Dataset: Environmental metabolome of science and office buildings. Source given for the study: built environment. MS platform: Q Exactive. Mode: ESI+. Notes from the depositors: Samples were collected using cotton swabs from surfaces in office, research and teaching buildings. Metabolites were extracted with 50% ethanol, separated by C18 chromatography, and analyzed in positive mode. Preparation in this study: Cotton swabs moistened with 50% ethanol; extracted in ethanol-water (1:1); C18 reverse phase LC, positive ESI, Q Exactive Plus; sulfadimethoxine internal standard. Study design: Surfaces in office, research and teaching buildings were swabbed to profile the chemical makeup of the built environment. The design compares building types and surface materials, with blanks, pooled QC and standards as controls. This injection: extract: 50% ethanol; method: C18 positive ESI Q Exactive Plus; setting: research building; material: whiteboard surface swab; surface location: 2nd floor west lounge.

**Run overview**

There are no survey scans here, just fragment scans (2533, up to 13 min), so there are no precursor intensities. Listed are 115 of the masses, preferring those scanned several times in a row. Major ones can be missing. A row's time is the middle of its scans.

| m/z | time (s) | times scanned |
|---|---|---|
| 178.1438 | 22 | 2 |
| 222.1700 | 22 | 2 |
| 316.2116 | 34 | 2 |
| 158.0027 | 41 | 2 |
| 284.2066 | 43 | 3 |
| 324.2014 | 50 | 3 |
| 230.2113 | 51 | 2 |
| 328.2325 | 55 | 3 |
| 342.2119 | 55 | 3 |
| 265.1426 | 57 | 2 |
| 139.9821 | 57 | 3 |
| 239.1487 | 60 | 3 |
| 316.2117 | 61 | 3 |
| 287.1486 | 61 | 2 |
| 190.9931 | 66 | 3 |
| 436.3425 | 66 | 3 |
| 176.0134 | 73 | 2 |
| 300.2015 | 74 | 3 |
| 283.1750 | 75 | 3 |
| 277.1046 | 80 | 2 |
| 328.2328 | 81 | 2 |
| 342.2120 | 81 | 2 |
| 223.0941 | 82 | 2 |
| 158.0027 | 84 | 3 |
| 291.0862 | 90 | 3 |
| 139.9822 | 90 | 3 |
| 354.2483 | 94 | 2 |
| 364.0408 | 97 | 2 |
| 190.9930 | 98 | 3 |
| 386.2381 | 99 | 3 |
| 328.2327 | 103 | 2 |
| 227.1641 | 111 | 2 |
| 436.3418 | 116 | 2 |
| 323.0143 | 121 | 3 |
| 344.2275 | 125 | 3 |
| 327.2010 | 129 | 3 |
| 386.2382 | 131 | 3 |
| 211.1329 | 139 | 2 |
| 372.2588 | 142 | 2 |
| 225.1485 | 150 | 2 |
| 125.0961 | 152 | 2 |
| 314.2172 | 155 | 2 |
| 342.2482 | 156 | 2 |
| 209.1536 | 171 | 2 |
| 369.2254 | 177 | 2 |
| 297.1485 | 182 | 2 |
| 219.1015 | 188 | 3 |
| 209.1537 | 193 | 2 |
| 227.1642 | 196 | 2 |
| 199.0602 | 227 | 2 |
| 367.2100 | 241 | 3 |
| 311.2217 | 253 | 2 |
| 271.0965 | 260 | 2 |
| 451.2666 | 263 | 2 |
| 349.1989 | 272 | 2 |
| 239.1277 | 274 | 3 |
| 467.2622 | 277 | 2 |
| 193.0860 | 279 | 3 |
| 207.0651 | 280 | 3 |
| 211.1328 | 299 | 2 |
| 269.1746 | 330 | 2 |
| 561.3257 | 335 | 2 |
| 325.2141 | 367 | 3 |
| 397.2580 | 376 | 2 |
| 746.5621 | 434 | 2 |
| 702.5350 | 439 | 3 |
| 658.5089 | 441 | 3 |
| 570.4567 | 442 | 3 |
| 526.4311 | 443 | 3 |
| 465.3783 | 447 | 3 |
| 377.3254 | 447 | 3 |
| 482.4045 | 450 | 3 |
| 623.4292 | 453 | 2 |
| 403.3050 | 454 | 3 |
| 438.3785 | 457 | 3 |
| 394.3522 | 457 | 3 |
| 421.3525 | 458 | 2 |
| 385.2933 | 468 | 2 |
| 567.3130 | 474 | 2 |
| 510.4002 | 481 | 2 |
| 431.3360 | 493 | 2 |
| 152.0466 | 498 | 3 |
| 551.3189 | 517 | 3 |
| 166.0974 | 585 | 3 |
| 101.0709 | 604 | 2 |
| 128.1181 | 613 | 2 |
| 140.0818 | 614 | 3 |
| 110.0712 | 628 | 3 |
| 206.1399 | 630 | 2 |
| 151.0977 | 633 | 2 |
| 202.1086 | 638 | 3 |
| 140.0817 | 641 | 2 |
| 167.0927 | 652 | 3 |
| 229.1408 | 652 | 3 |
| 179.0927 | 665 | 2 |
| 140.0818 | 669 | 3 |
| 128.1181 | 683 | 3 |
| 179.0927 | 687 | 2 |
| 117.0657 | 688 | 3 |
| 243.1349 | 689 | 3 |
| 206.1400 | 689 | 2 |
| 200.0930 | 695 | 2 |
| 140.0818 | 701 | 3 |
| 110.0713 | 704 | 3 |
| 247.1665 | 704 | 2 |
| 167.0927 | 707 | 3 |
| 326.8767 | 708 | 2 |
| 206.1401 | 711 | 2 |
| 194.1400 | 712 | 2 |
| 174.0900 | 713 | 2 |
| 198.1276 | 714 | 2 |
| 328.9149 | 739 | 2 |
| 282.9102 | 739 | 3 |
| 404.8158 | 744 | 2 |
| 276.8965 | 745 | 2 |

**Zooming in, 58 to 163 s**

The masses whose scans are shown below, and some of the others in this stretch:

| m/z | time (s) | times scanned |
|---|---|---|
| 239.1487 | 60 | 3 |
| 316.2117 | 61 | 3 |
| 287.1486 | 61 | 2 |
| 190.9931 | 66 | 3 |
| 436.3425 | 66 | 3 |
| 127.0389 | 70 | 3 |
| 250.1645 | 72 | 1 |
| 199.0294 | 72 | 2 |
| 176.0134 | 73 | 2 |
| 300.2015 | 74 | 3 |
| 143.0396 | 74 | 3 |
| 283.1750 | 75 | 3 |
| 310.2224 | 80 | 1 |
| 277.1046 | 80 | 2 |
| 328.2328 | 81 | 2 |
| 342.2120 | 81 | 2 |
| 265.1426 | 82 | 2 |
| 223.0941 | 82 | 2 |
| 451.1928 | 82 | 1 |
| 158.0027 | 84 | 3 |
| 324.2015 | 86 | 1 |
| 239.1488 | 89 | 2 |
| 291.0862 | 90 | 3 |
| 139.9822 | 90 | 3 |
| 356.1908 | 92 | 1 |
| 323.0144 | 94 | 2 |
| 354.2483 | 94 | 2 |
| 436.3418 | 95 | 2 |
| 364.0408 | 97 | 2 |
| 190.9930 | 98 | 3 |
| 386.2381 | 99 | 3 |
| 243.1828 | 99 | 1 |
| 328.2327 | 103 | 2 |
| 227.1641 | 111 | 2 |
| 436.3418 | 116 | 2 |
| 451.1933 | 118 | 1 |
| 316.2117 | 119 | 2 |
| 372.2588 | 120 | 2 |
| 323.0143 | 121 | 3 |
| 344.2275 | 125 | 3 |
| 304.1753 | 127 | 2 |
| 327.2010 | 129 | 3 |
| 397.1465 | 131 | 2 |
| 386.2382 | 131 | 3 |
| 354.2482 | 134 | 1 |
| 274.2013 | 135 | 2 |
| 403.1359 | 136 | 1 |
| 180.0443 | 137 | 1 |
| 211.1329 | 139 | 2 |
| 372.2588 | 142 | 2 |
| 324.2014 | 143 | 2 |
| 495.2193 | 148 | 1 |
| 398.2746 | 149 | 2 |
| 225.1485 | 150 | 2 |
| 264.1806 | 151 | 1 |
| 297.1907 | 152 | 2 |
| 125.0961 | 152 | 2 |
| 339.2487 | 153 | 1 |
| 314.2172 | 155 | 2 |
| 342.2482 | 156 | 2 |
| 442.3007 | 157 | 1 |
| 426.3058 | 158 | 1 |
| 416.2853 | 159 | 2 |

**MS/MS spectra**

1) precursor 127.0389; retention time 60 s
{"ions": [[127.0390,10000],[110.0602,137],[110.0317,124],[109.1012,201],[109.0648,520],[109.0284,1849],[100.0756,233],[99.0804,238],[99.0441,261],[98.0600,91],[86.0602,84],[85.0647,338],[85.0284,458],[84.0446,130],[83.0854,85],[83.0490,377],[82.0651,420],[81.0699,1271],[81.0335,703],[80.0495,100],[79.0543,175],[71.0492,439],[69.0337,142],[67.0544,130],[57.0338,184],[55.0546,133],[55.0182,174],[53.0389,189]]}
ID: The ion is C6H7O3+. Estimated probability 1.00.
Peak formulas, by exact mass:
53.0389 = C4H5+
55.0182 = C3H3O+
55.0546 = C4H7+
57.0338 = C3H5O+
69.0337 = C4H5O+
71.0492 = C4H7O+
81.0335 = C5H5O+
83.0490 = C5H7O+
85.0284 = C4H5O2+
99.0441 = C5H7O2+
109.0284 = C6H5O2+
127.0390 = C6H7O3+ (precursor)

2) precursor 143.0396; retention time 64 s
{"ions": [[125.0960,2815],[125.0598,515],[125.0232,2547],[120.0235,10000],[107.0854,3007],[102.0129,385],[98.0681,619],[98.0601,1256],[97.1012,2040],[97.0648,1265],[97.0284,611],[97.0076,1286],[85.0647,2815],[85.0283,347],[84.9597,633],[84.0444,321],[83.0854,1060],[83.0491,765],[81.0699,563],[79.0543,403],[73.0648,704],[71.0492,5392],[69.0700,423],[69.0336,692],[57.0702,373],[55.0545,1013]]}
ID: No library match. No confident formula. Fragments with one fitting formula: 98.0601 C5H8NO+, 97.0648 C6H9O+, 83.0491 C5H7O+, 81.0699 C6H9+, 71.0492 C4H7O+, 69.0336 C4H5O+.

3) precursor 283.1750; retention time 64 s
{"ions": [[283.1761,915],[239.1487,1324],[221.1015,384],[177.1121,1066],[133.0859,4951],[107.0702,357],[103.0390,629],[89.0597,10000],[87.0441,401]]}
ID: Putatively Hexaethylene glycol (C12H26O7, [M+H]+): C(COCCO)OCCOCCOCCOCCO Regioisomers cannot be ruled out by MS2.
Peak formulas, by exact mass:
87.0441 = C4H7O2+
89.0597 = C4H9O2+ from *CCOCCO
133.0859 = C6H13O3+ from *CCOCCOCCO
177.1121 = C8H17O4+ from *CCOCCOCCOCCO
239.1487 = C10H23O6+
283.1761 = C12H27O7+ (precursor)

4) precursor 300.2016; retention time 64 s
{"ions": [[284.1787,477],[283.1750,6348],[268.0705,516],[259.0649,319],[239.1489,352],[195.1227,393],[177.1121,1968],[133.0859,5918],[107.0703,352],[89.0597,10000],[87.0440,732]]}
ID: Elutes with scan 3, and together they fit one molecule, C12H26O7, as [M+H]+ there and [M+NH4]+ here. Hexaethylene glycol, OCCOCCOCCOCCOCCOCCO; C12H26O7, [M+NH4]+. No standard was run. Estimated probability 0.94. Likely class: Organooxygen compounds.
Peak formulas, by exact mass:
87.0440 = C4H7O2+
89.0597 = C4H9O2+ from *CCOCCO
133.0859 = C6H13O3+ from *CCOCCOCCO
283.1750 = C12H27O7+
Structure candidates for C12H26O7 [M+NH4]+, most likely first:
Hexaethylene glycol, OCCOCCOCCOCCOCCOCCO: 0.94
other: 0.06

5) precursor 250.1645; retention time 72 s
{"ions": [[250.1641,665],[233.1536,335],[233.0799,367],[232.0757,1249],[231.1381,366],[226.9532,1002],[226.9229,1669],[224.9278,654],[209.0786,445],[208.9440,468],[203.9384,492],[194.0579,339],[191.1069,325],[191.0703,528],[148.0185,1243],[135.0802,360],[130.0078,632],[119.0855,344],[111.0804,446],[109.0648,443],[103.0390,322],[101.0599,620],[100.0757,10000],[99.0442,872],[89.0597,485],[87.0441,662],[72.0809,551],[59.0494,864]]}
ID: The ion is C11H24NO5+. This ion alone may not settle the call. Estimated probability 0.92.
Peak formulas, by exact mass:
59.0494 = C3H7O+
72.0809 = C4H10N+
87.0441 = C4H7O2+
89.0597 = C4H9O2+
99.0442 = C5H7O2+
100.0757 = C5H10NO+
101.0599 = C5H9O2+
109.0648 = C7H9O+
111.0804 = C7H11O+
250.1641 = C11H24NO5+ (precursor)

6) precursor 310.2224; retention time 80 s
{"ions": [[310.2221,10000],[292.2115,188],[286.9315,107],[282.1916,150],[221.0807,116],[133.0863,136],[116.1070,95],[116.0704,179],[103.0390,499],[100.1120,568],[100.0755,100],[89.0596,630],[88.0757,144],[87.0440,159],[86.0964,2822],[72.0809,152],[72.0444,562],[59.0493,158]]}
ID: Tentative composition C14H32NO6+. Estimated probability 0.82.
Peak formulas, by exact mass:
59.0493 = C3H7O+
72.0444 = C3H6NO+
72.0809 = C4H10N+
86.0964 = C5H12N+
87.0440 = C4H7O2+
88.0757 = C4H10NO+
89.0596 = C4H9O2+
100.1120 = C6H14N+
103.0390 = C4H7O3+
116.0704 = C5H10NO2+
133.0863 = C6H13O3+
282.1916 = C12H28NO6+
292.2115 = C14H30NO5+
310.2221 = C14H32NO6+ (precursor)

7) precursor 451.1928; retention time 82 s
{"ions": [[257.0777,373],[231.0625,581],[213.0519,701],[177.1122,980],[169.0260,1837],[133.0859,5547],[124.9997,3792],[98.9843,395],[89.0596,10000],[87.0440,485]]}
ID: Likely formula C16H35O12P ([M+H]+, ion C16H36O12P+). Estimated probability 0.93.
Peak formulas, by exact mass:
87.0440 = C4H7O2+
89.0596 = C4H9O2+
124.9997 = C2H6O4P+
133.0859 = C6H13O3+
169.0260 = C4H10O5P+
177.1122 = C8H17O4+
213.0519 = C6H14O6P+
231.0625 = C6H16O7P+
Structure candidates for C16H35O12P [M+H]+, most likely first:
O=P(O)(O)OCCOCCOCCOCCOCCOCCOCCOCCO (in silico): 0.10
O=P(O)(OCCOCCOCCOCCO)OCCOCCOCCOCCO (in silico): 0.06
other: 0.84

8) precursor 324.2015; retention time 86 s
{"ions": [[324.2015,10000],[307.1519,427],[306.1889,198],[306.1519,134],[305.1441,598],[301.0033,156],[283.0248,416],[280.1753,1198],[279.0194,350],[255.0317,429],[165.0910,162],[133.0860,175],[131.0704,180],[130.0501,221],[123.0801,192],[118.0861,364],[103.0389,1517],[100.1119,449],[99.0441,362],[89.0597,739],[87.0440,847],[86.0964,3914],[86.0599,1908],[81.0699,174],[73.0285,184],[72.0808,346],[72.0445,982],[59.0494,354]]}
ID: Tentative composition C14H30NO7+. This ion alone may not settle the call. Estimated probability 0.75.
Peak formulas, by exact mass:
59.0494 = C3H7O+
72.0445 = C3H6NO+
72.0808 = C4H10N+
73.0285 = C3H5O2+
81.0699 = C6H9+
86.0599 = C4H8NO+
86.0964 = C5H12N+
87.0440 = C4H7O2+
89.0597 = C4H9O2+
99.0441 = C5H7O2+
100.1119 = C6H14N+
103.0389 = C4H7O3+
118.0861 = C5H12NO2+
123.0801 = C8H11O+
130.0501 = C5H8NO3+
131.0704 = C6H11O3+
133.0860 = C6H13O3+
165.0910 = C10H13O2+
280.1753 = C12H26NO6+
324.2015 = C14H30NO7+ (precursor)

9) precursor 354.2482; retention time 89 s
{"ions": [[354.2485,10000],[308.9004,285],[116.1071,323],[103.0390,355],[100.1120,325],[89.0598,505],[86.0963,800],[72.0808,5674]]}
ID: Tentative composition C16H36NO7+. This ion alone may not settle the call. Estimated probability 0.68.
Peak formulas, by exact mass:
72.0808 = C4H10N+
86.0963 = C5H12N+
89.0598 = C4H9O2+
100.1120 = C6H14N+
103.0390 = C4H7O3+
116.1071 = C6H14NO+
354.2485 = C16H36NO7+ (precursor)

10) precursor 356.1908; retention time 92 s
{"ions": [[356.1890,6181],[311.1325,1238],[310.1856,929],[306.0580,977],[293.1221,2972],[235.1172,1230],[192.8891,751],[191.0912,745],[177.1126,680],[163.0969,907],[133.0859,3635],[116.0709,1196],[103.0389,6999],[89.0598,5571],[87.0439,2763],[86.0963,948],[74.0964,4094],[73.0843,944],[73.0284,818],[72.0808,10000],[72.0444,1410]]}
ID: Formula only (level 4): ion C14H30NO9+; adduct uncertain.
Peak formulas, by exact mass:
73.0284 = C3H5O2+
87.0439 = C4H7O2+
89.0598 = C4H9O2+
103.0389 = C4H7O3+
133.0859 = C6H13O3+
163.0969 = C7H15O4+
177.1126 = C8H17O4+
191.0912 = C8H15O5+
235.1172 = C10H19O6+
293.1221 = C12H21O8+
310.1856 = C13H28NO7+
311.1325 = C12H23O9+
356.1890 = C14H30NO9+ (precursor)

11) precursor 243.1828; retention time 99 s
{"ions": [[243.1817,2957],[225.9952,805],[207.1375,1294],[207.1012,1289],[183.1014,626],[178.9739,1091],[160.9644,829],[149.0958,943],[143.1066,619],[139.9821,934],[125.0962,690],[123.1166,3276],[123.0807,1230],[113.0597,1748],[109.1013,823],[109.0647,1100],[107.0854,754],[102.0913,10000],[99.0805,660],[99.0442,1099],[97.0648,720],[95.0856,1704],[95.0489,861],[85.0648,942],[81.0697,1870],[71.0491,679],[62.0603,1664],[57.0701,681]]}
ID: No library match. No confident formula. Fragments with one fitting formula: 123.1166 C9H15+, 109.1013 C8H13+, 107.0854 C8H11+, 102.0913 C5H12NO+, 95.0856 C7H11+, 81.0697 C6H9+, 62.0603 C2H8NO+, 57.0701 C4H9+.

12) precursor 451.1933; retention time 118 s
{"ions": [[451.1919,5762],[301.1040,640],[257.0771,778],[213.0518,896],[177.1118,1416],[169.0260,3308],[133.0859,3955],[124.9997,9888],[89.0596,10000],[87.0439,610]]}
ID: Likely formula C16H35O12P ([M+H]+, ion C16H36O12P+). Estimated probability 0.93. Likely class: Organic phosphoric acids and derivatives.
Peak formulas, by exact mass:
87.0439 = C4H7O2+
89.0596 = C4H9O2+
124.9997 = C2H6O4P+
133.0859 = C6H13O3+
169.0260 = C4H10O5P+
177.1118 = C8H17O4+
213.0518 = C6H14O6P+
301.1040 = C10H22O8P+
451.1919 = C16H36O12P+ (precursor)
Structure candidates for C16H35O12P [M+H]+, most likely first:
O=P(O)(O)OCCOCCOCCOCCOCCOCCOCCOCCO (in silico): 0.10
O=P(O)(OCCOCCOCCOCCO)OCCOCCOCCOCCO (in silico): 0.06
other: 0.84

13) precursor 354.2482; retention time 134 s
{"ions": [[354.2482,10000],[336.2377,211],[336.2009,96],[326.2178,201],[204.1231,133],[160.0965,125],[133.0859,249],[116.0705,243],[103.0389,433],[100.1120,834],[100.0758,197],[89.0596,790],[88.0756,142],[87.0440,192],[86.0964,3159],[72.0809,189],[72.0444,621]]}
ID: Tentative composition C16H36NO7+. Estimated probability 0.50.
Peak formulas, by exact mass:
72.0444 = C3H6NO+
72.0809 = C4H10N+
86.0964 = C5H12N+
87.0440 = C4H7O2+
88.0756 = C4H10NO+
89.0596 = C4H9O2+
100.0758 = C5H10NO+
100.1120 = C6H14N+
103.0389 = C4H7O3+
116.0705 = C5H10NO2+
133.0859 = C6H13O3+
326.2178 = C14H32NO7+
336.2377 = C16H34NO6+
354.2482 = C16H36NO7+ (precursor)

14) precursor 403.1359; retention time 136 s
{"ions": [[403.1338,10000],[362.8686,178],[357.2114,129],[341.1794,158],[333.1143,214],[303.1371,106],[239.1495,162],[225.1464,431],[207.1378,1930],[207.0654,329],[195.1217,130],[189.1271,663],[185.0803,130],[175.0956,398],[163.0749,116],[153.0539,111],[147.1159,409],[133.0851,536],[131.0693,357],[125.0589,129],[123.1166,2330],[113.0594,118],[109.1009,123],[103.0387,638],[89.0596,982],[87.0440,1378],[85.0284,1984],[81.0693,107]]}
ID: Tentative composition C19H24NaO8+. A better scan would help confirm this. Estimated probability 0.78.
Peak formulas, by exact mass:
81.0693 = C6H9+
85.0284 = C4H5O2+
87.0440 = C4H7O2+
89.0596 = C4H9O2+
103.0387 = C4H7O3+
109.1009 = C8H13+
113.0594 = C6H9O2+
123.1166 = C9H15+
125.0589 = C7H9O2+
131.0693 = C6H11O3+
133.0851 = C6H13O3+
147.1159 = C11H15+
153.0539 = C8H9O3+
163.0749 = C10H11O2+
175.0956 = C8H15O4+
185.0803 = C9H13O4+
189.1271 = C13H17O+
195.1217 = C8H19O5+
207.0654 = C11H11O4+
207.1378 = C13H19O2+
403.1338 = C19H24NaO8+ (precursor)

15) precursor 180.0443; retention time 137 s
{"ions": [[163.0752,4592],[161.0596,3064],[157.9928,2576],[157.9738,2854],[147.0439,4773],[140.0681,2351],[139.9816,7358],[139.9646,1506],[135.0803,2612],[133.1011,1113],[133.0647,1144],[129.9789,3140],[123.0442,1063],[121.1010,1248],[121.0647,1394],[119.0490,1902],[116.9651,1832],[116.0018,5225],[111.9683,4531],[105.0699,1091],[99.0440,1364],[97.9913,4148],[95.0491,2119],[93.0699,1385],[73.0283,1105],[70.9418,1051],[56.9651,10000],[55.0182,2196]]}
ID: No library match. No confident formula. Fragments with one fitting formula: 105.0699 C8H9+, 73.0283 C3H5O2+, 55.0182 C3H3O+.

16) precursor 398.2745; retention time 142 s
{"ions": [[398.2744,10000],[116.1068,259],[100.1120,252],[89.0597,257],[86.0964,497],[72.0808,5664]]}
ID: Tentative composition C18H40NO8+. This ion alone may not settle the call. Estimated probability 0.74.
Peak formulas, by exact mass:
72.0808 = C4H10N+
86.0964 = C5H12N+
89.0597 = C4H9O2+
100.1120 = C6H14N+
116.1068 = C6H14NO+
398.2744 = C18H40NO8+ (precursor)

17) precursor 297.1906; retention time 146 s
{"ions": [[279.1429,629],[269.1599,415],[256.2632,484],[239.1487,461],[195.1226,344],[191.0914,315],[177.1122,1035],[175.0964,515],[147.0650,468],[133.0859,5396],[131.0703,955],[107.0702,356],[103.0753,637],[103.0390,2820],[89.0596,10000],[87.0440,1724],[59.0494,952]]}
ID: Likely formula C13H28O7 ([M+H]+, ion C13H29O7+). Estimated probability 0.95. Likely class: Organooxygen compounds.
Peak formulas, by exact mass:
59.0494 = C3H7O+
87.0440 = C4H7O2+
89.0596 = C4H9O2+
103.0390 = C4H7O3+
103.0753 = C5H11O2+
131.0703 = C6H11O3+
133.0859 = C6H13O3+
147.0650 = C6H11O4+
177.1122 = C8H17O4+
239.1487 = C10H23O6+
269.1599 = C11H25O7+
Structure candidates for C13H28O7 [M+H]+, most likely first:
hexaethylene glycol monomethyl ether, COCCOCCOCCOCCOCCOCCO: 0.19
CC(CO)OCCOCCOCCOCCOCCO (in silico): 0.11
OCCCOCCOCCOCCOCCOCCO: 0.10
CC(O)COCCOCCOCCOCCOCCO: 0.09
other: 0.51

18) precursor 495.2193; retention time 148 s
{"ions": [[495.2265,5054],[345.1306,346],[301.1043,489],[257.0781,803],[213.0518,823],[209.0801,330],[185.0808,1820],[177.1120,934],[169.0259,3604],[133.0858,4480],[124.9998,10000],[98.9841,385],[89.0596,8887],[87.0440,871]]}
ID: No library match. Tentative formulas, best first: C23H36NaO10+, score 0.36. Fragments with one fitting formula: 133.0858 C6H13O3+, 89.0596 C4H9O2+, 87.0440 C4H7O2+.

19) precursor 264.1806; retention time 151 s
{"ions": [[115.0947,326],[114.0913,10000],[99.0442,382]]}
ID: Tentative composition C12H26NO5+. Estimated probability 0.59.
Peak formulas, by exact mass:
114.0913 = C6H12NO+
Structure candidates for C12H25NO5 [M+H]+, most likely first:
1,4,7,10,13-pentaoxa-16-azacyclooctadecane, C1COCCOCCOCCOCCOCCN1: 0.21
CC(C)C(=O)NCCOCCOCCOCCO: 0.11
N-[2-[2-[2-(2-hydroxyethoxy)ethoxy]ethoxy]ethyl]butanamide, CCCC(=O)NCCOCCOCCOCCO: 0.07
other: 0.61

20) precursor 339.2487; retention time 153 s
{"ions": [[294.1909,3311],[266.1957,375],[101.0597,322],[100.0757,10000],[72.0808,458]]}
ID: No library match. Tentative formulas, best first: C15H35N2O6+, score 0.27. Neutral losses: C2H7N to 294.1909. Fragments with one fitting formula: 100.0757 C5H10NO+.

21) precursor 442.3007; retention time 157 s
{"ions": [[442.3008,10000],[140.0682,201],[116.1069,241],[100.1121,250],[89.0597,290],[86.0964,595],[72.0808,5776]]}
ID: Tentative composition C20H44NO9+. This ion alone may not settle the call. Estimated probability 0.81.
Peak formulas, by exact mass:
72.0808 = C4H10N+
86.0964 = C5H12N+
89.0597 = C4H9O2+
100.1121 = C6H14N+
116.1069 = C6H14NO+
442.3008 = C20H44NO9+ (precursor)

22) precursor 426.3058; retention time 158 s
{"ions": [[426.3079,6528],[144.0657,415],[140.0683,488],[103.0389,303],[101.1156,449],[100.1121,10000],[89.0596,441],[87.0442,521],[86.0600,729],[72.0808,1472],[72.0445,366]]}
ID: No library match. Tentative formulas, best first: C20H44NO8+, score 0.83. Assuming C20H44NO8+: peaks explained: 89.0596 C4H9O2+, 87.0442 C4H7O2+.

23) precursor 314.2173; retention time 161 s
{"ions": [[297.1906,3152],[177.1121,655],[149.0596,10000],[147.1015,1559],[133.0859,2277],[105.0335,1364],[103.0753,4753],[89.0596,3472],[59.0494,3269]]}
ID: This mass peaks at the same time as that of scan 17, and the two masses fit one molecule, C13H28O7, as [M+H]+ there and [M+NH4]+ here. [M+NH4]+ of C13H28O7, probably hexaethylene glycol monomethyl ether, COCCOCCOCCOCCOCCOCCO. Estimated probability 0.73. Likely class: Organooxygen compounds.
Peak formulas, by exact mass:
59.0494 = C3H7O+
89.0596 = C4H9O2+
103.0753 = C5H11O2+ from *CCOCCOC
105.0335 = C7H5O+
133.0859 = C6H13O3+
147.1015 = C7H15O3+ from *CCOCCOCCOC
149.0596 = C9H9O2+
297.1906 = C13H29O7+
Structure candidates for C13H28O7 [M+NH4]+, most likely first:
hexaethylene glycol monomethyl ether, COCCOCCOCCOCCOCCOCCO: 0.73
other: 0.27

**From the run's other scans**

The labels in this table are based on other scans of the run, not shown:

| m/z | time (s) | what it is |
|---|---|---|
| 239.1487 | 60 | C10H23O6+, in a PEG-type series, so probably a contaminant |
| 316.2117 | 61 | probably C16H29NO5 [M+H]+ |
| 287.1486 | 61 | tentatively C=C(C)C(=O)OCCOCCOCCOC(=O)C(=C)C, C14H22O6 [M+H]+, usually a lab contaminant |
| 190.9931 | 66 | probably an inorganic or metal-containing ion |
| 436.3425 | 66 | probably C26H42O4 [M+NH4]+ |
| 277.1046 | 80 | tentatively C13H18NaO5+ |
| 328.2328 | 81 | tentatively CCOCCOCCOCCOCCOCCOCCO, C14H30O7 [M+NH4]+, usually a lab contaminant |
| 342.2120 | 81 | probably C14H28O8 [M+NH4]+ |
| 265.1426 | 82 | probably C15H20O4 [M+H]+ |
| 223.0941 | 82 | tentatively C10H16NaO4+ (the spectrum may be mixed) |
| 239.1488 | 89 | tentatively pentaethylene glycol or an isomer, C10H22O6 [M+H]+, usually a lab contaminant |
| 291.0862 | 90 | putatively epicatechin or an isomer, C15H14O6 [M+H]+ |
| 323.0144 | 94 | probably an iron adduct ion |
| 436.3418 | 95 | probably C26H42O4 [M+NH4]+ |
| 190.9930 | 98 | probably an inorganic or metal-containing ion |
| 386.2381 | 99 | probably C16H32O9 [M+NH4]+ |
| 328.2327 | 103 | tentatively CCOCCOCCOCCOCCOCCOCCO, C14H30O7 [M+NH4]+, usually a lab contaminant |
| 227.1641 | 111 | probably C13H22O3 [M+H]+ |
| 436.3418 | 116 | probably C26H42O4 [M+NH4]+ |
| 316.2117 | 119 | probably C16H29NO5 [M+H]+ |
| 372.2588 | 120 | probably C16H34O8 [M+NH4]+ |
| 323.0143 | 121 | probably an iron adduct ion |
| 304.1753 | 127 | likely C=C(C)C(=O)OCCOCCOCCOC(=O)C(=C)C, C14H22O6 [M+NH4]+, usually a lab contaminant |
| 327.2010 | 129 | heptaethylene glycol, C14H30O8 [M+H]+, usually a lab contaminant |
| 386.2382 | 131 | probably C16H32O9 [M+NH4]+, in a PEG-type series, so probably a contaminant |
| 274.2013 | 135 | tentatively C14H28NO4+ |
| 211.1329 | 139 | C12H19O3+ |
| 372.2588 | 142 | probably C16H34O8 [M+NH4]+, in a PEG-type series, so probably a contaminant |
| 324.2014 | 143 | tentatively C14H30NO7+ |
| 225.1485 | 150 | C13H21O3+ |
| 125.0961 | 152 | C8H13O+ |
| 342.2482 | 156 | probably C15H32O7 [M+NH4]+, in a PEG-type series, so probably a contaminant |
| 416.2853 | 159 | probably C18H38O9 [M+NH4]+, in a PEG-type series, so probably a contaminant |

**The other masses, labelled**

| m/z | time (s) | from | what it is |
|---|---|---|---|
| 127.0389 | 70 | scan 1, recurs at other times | C6H7O3+ (perhaps background, or a peak's tail) |
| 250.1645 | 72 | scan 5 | probably C11H24NO5+ |
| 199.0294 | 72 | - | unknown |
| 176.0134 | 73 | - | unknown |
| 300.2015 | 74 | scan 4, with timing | probably [M+NH4]+ of the molecule that gives 283.1750 (putatively Hexaethylene glycol), usually a lab contaminant |
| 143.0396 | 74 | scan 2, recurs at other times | unknown (perhaps background, or a peak's tail) |
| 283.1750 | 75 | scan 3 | putatively Hexaethylene glycol, C12H26O7 [M+H]+, usually a lab contaminant |
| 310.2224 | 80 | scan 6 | tentatively C14H32NO6+ |
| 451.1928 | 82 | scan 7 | probably C16H35O12P [M+H]+ |
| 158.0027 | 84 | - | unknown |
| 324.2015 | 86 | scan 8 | tentatively C14H30NO7+, in a PEG-type series, so probably a contaminant |
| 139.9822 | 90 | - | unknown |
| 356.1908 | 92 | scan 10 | C14H30NO9+ |
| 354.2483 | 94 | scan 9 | tentatively C16H36NO7+ |
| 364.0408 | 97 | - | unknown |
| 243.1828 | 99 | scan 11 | unknown |
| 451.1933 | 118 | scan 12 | probably C16H35O12P [M+H]+ |
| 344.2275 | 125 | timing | probably [M+NH4]+ of the molecule that gives 327.2010 (heptaethylene glycol), usually a lab contaminant |
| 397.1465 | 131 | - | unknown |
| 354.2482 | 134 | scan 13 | tentatively C16H36NO7+ |
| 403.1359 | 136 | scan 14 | tentatively C19H24NaO8+ |
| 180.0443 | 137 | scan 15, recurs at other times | unknown (perhaps background, or a peak's tail) |
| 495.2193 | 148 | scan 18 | unknown |
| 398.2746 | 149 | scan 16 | tentatively C18H40NO8+ |
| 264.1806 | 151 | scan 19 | tentatively C12H26NO5+ |
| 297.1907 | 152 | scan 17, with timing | probably [M+H]+ of the molecule that gives 314.2172 (likely hexaethylene glycol monomethyl ether), usually a lab contaminant |
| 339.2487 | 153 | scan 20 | unknown |
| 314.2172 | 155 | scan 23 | likely hexaethylene glycol monomethyl ether, C13H28O7 [M+NH4]+, usually a lab contaminant |
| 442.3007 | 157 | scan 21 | tentatively C20H44NO9+ |
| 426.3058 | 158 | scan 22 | unknown |

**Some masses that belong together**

- At 75 s, 2 masses probably come from one molecule, putatively Hexaethylene glycol (C12H26O7), usually a lab contaminant: 283.1750 [M+H]+ and 300.2015 [M+NH4]+.
- At 129 s, 2 masses probably come from one molecule, heptaethylene glycol (C14H30O8), usually a lab contaminant: 327.2010 [M+H]+ and 344.2275 [M+NH4]+.
- At 155 s, 2 masses probably come from one molecule, likely hexaethylene glycol monomethyl ether (C13H28O7), usually a lab contaminant: 314.2172 [M+NH4]+ and 297.1907 [M+H]+.